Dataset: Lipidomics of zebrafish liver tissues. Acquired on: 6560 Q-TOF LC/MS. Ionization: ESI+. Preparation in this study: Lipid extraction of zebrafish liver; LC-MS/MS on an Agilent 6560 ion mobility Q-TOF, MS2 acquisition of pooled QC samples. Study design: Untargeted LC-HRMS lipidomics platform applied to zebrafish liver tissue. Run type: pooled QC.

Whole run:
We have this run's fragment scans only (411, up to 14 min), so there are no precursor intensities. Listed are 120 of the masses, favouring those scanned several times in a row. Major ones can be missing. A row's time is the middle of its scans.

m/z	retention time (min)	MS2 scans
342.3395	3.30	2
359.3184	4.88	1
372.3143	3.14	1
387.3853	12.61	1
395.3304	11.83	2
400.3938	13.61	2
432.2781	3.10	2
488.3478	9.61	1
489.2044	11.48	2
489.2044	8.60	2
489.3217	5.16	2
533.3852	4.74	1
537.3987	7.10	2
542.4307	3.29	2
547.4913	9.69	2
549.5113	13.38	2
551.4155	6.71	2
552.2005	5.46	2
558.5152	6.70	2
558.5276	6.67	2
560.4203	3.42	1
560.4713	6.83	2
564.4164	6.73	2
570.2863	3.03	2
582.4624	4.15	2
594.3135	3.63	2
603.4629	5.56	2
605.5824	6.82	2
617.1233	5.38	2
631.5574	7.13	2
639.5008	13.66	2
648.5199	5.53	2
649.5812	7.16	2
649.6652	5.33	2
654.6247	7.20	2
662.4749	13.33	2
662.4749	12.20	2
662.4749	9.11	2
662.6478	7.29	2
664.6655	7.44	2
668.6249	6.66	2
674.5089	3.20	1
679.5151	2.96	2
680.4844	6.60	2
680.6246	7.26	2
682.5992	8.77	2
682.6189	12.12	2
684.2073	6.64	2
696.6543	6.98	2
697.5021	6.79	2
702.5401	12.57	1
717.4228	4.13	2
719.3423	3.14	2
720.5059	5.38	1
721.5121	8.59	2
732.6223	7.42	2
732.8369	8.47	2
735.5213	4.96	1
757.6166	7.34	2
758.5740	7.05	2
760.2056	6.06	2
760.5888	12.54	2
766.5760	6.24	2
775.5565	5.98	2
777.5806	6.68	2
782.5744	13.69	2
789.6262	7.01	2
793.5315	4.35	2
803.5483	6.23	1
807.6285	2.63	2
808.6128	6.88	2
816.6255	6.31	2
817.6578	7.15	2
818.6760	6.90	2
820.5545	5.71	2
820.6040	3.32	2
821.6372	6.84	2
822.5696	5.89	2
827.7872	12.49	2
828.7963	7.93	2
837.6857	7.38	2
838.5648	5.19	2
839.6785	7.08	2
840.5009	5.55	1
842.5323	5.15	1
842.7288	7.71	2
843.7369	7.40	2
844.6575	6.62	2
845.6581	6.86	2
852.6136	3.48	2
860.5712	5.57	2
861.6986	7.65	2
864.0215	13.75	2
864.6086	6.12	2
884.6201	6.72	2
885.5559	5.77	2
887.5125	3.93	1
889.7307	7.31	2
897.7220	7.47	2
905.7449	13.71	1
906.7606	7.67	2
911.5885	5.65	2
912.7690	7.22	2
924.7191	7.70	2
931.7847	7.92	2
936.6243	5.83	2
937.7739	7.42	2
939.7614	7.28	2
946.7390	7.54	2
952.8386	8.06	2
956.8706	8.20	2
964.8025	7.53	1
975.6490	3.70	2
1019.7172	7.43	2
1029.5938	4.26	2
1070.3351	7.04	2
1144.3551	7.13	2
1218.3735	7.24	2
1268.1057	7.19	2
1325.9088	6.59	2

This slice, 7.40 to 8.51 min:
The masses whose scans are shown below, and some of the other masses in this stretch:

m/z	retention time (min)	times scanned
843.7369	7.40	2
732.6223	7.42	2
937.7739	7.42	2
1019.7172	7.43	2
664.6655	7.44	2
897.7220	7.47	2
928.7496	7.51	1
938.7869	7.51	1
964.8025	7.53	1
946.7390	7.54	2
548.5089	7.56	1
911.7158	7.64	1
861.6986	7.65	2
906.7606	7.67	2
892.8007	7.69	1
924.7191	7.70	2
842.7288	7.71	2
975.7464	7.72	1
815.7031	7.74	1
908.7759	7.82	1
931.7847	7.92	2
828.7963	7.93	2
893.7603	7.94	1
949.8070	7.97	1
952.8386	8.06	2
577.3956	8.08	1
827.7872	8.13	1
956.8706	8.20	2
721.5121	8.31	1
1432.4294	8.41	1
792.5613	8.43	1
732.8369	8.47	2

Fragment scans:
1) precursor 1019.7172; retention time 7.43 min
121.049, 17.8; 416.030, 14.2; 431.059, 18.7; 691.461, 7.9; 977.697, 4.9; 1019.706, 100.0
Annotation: Ion formula probably C67H96NaO6+. Another ion of the same compound would help confirm this.

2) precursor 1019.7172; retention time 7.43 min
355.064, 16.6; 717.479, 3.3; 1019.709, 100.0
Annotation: Ion formula probably C67H96NaO6+. Another ion of the same compound would help confirm this.

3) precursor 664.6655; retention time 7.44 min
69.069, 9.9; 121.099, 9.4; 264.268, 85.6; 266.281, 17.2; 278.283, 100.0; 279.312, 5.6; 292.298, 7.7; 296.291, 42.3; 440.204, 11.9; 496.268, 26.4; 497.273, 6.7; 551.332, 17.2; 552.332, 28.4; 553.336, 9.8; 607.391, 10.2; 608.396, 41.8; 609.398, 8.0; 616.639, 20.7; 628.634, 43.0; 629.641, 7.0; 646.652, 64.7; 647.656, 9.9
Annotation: C43H86NO3+; most likely C43H85NO3 as [M+H]+. No structure assigned. Class: Sphingolipids. A better scan would help confirm this.
Peak formulas, by exact mass:
  69.069 C5H9+
  264.268 C18H34N+
  278.283 C19H36N+
  292.298 C20H38N+
  616.639 C42H82NO+
  646.652 C43H84NO2+

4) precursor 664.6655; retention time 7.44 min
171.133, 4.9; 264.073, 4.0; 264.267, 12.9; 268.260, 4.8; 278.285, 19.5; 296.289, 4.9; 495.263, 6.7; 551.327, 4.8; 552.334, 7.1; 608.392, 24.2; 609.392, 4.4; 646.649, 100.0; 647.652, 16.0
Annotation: C43H86NO3+; most likely C43H85NO3 as [M+H]+. No structure assigned. A better scan would help confirm this.
Peak formulas, by exact mass:
  264.267 C18H34N+
  278.285 C19H36N+
  646.649 C43H84NO2+

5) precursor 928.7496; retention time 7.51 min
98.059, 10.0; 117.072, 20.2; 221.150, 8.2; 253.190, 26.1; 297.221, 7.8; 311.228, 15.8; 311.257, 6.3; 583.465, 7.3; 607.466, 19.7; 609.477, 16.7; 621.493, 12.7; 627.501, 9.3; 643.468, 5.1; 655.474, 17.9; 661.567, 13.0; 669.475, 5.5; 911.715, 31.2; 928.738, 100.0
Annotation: Ion formula probably C60H98NO6+.
Peak formulas, by exact mass:
  297.221 C21H29O+
  311.257 C19H35O3+
  609.477 C39H63NO4+•
  643.468 C43H63O4+
  655.474 C44H63O4+
  661.567 C49H73+
  669.475 C44H63NO4+•
  911.715 C60H95O6+
  928.738 C60H98NO6+ (precursor)

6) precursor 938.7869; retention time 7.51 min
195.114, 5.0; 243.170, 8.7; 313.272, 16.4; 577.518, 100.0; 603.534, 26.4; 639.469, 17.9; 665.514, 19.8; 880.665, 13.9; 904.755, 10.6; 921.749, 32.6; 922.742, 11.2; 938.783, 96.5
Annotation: Ion formula probably C57H105NNaO7+. Another ion of the same compound would help confirm this.
Peak formulas, by exact mass:
  243.170 C15H24NaO+
  313.272 C19H37O3+
  665.514 C41H70NaO5+
  921.749 C57H102NaO7+
  922.742 C56H101NNaO7+
  938.783 C57H105NNaO7+ (precursor)

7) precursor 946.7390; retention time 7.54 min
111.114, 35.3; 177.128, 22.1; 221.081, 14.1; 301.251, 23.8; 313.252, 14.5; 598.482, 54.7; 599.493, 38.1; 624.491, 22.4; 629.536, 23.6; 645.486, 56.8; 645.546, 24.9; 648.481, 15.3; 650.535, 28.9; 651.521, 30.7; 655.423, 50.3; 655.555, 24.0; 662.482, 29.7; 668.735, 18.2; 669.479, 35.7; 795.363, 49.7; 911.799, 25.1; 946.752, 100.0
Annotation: Formula: undetermined. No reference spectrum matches.

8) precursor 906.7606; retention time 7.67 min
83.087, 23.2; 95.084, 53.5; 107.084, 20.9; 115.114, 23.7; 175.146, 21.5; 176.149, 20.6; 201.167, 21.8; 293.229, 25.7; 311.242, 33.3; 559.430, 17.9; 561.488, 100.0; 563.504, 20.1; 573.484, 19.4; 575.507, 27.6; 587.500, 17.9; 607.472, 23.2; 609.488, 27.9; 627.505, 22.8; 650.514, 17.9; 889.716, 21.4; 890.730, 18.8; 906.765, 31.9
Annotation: The ion is C58H100NO6+. A better scan would help confirm this.

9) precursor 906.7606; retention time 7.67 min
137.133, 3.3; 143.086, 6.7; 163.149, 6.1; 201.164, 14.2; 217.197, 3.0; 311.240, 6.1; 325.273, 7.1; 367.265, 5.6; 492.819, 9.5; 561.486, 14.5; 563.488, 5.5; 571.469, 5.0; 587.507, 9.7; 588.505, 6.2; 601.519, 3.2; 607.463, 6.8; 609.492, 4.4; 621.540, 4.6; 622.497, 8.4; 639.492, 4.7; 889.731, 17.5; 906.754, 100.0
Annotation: The ion is C58H100NO6+. Class: Glycerolipids.
Peak formulas, by exact mass:
  137.133 C10H17+
  143.086 C11H11+
  163.149 C12H19+
  201.164 C15H21+
  325.273 C20H37O3+
  367.265 C25H35O2+
  561.486 C36H65O4+
  563.488 C35H65NO4+•
  571.469 C37H63O4+
  587.507 C41H65NO+•
  601.519 C39H69O4+
  609.492 C36H67NO6+•
  622.497 C41H66O4+•
  889.731 C58H97O6+
  906.754 C58H100NO6+ (precursor)

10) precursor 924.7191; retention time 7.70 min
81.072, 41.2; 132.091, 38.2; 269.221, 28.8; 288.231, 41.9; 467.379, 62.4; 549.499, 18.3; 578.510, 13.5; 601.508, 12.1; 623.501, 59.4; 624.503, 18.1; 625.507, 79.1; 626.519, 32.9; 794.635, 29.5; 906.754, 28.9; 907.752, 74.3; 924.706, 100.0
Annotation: Ion formula probably C61H95O6+. What was isolated is the M+1 isotope of that ion.

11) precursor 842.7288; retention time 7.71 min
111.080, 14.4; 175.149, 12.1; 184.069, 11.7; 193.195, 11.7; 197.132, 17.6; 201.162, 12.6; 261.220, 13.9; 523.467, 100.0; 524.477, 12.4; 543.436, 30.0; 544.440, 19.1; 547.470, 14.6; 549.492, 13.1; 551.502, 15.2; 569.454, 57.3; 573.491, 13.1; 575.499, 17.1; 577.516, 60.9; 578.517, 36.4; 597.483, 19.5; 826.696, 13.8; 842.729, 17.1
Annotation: Ion formula probably C53H96NO6+. Class: Glycerolipids.
Peak formulas, by exact mass:
  111.080 C7H11O+
  175.149 C13H19+
  193.195 C14H25+
  197.132 C15H17+
  261.220 C18H29O+
  547.470 C35H63O4+
  549.492 C38H63NO+•
  551.502 C35H67O4+
  569.454 C37H61O4+
  573.491 C37H65O4+
  577.516 C37H69O4+
  578.517 C36H68NO4+
  597.483 C39H65O4+
  826.696 C52H92NO6+
  842.729 C53H96NO6+ (precursor)

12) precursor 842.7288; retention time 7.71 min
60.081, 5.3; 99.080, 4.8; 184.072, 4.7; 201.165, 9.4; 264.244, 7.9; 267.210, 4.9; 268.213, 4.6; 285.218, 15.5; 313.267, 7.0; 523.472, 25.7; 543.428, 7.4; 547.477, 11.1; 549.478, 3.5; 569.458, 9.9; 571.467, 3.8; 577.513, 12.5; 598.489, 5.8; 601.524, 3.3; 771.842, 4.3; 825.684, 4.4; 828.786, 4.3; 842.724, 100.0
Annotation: The ion is C53H96NO6+. Class: Glycerolipids.
Peak formulas, by exact mass:
  99.080 C6H11O+
  267.210 C20H27+
  523.472 C33H63O4+
  543.428 C34H57NO4+•
  549.478 C34H63NO4+•
  569.458 C37H61O4+
  842.724 C53H96NO6+ (precursor)

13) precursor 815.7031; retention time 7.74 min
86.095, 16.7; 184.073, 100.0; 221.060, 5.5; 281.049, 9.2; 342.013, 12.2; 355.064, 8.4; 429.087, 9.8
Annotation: SM 42:1;O2, C47H95N2O6P, [M+H]+; sphingomyelin by its class-specific fragments.
Peak formulas, by exact mass:
  184.073 C5H15NO4P+

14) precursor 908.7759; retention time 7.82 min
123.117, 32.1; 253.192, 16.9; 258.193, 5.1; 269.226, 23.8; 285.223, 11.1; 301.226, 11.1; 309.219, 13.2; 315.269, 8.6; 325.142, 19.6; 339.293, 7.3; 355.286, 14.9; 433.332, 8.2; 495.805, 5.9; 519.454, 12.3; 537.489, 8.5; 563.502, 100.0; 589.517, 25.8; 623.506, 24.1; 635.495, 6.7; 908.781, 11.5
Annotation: C58H102NO6+; most likely C58H98O6 as [M+NH4]+. No structure assigned. Class: Glycerolipids.
Peak formulas, by exact mass:
  123.117 C9H15+
  269.226 C20H29+
  309.219 C22H29O+
  315.269 C22H35O+
  325.142 C20H21O4+
  433.332 C27H45O4+
  519.454 C37H59O+
  537.489 C34H65O4+
  563.502 C36H67O4+
  589.517 C38H69O4+
  623.506 C41H67O4+

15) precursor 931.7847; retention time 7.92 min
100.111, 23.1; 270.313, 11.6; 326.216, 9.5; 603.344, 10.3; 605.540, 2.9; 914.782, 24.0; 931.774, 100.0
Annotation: Ion formula probably C61H103O6+. Another ion of the same compound would help confirm this.

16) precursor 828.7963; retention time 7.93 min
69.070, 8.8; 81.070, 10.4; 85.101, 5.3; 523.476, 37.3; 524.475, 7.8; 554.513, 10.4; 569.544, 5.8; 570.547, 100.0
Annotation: By mass alone: 85.101 C6H13+, 81.070 C6H9+, 69.070 C5H9+. Formula: undetermined. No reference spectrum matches.

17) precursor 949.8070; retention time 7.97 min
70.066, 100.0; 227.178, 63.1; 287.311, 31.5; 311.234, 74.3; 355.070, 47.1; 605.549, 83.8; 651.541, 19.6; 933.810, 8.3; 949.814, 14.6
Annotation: Ion formula probably C61H106NO6+. What was isolated is the M+1 isotope of that ion.

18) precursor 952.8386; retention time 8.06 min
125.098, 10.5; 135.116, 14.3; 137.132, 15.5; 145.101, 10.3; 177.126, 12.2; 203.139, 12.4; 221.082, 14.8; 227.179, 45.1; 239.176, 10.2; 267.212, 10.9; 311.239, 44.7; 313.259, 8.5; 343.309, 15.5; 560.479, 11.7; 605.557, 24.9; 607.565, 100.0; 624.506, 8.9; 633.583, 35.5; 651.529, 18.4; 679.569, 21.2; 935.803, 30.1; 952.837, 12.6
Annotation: Lipid: TG 58:6 (C61H106O6, [M+NH4]+).
Peak formulas, by exact mass:
  135.116 C10H15+
  137.132 C10H17+
  145.101 C11H13+
  221.082 C15H11NO+•
  227.179 C17H23+
  267.212 C20H27+
  560.479 C36H64O4+•
  607.565 C39H75O4+
  633.583 C41H77O4+
  679.569 C45H75O4+
  935.803 C61H107O6+
  952.837 C61H110NO6+ (precursor)

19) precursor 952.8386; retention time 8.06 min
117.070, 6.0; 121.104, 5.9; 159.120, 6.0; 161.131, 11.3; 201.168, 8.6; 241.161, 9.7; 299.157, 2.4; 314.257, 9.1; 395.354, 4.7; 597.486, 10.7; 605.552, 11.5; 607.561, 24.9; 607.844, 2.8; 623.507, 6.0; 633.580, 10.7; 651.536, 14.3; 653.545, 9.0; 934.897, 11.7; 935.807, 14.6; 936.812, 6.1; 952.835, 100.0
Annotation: The ion is C61H110NO6+. Class: Glycerolipids.
Peak formulas, by exact mass:
  117.070 C9H9+
  161.131 C12H17+
  597.486 C39H65O4+
  623.507 C37H69NO6+•
  633.580 C41H77O4+
  651.536 C43H71O4+
  653.545 C43H73O4+
  935.807 C61H107O6+
  952.835 C61H110NO6+ (precursor)

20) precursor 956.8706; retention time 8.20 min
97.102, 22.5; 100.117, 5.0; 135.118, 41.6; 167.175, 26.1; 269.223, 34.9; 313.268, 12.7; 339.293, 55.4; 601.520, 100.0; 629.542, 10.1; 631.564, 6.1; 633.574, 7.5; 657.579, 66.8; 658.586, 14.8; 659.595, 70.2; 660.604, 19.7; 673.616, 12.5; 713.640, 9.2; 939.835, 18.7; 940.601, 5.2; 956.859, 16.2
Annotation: The ion is C61H114NO6+. Class: Glycerolipids.
Peak formulas, by exact mass:
  97.102 C7H13+
  135.118 C10H15+
  339.293 C24H37N+•
  601.520 C39H69O4+
  631.564 C41H75O4+
  657.579 C43H77O4+
  658.586 C43H78O4+•
  659.595 C43H79O4+
  660.604 C43H80O4+•
  673.616 C44H81O4+
  713.640 C47H85O4+
  939.835 C61H111O6+
  956.859 C61H114NO6+ (precursor)

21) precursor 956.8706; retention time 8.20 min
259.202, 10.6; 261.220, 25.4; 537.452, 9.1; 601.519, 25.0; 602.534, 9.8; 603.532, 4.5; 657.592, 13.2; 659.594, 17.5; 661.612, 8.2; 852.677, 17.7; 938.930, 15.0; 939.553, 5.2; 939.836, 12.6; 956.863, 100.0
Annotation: The ion is C61H114NO6+. Class: Glycerolipids.
Peak formulas, by exact mass:
  261.220 C18H29O+
  537.452 C33H61O5+
  601.519 C39H69O4+
  602.534 C35H72NO6+
  603.532 C39H71O4+
  659.594 C43H79O4+
  661.612 C43H81O4+
  939.836 C61H111O6+
  956.863 C61H114NO6+ (precursor)

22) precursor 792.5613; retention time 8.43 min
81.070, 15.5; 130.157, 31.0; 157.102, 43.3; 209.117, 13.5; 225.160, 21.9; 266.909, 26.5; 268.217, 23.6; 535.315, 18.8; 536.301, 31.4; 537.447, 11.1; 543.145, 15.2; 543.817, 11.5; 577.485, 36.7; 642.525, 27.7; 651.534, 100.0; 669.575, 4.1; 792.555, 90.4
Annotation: PE 40:6, C45H78NO8P, [M+H]+; phosphatidylethanolamine by its class-specific fragments. Only the total of carbons and double bonds is known.
Peak formulas, by exact mass:
  81.070 C6H9+
  209.117 C12H17O3+
  225.160 C10H26O3P+
  535.315 C30H48O6P+
  537.447 C33H61O5+
  651.534 C43H71O4+
  792.555 C45H79NO8P+ (precursor)

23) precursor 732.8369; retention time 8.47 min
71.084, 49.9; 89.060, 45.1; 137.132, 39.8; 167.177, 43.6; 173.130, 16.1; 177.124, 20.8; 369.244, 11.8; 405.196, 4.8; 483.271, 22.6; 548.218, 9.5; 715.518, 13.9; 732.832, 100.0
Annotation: By mass alone: 137.132 C10H17+, 89.060 C4H9O2+. Formula: undetermined. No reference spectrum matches.

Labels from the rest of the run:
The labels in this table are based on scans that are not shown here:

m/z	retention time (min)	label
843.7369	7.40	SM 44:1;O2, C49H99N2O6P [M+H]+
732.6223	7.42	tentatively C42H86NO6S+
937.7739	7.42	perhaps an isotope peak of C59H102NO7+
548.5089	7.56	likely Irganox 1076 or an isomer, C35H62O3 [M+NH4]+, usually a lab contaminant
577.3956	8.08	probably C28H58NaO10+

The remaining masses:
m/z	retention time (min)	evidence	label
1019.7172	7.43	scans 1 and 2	tentatively C67H96NaO6+
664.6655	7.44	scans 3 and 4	probably C43H85NO3 [M+H]+
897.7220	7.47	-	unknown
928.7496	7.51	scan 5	tentatively C60H98NO6+
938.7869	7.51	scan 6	tentatively C57H105NNaO7+
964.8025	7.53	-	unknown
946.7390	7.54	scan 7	unknown
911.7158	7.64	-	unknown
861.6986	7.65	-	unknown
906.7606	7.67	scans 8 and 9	probably C58H100NO6+
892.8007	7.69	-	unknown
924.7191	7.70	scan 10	perhaps an isotope peak of C61H95O6+
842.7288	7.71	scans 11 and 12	tentatively C53H96NO6+
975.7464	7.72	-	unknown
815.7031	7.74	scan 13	SM 42:1;O2, C47H95N2O6P [M+H]+
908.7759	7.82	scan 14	probably C58H98O6 [M+NH4]+
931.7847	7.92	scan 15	tentatively C61H103O6+
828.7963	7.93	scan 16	unknown
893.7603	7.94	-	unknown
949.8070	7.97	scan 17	perhaps an isotope peak of C61H106NO6+
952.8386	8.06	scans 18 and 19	TG 58:6, C61H106O6 [M+NH4]+
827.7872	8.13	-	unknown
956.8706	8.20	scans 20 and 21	C61H114NO6+
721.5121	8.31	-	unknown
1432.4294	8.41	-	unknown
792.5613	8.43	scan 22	PE 40:6, C45H78NO8P [M+H]+
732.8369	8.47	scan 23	unknown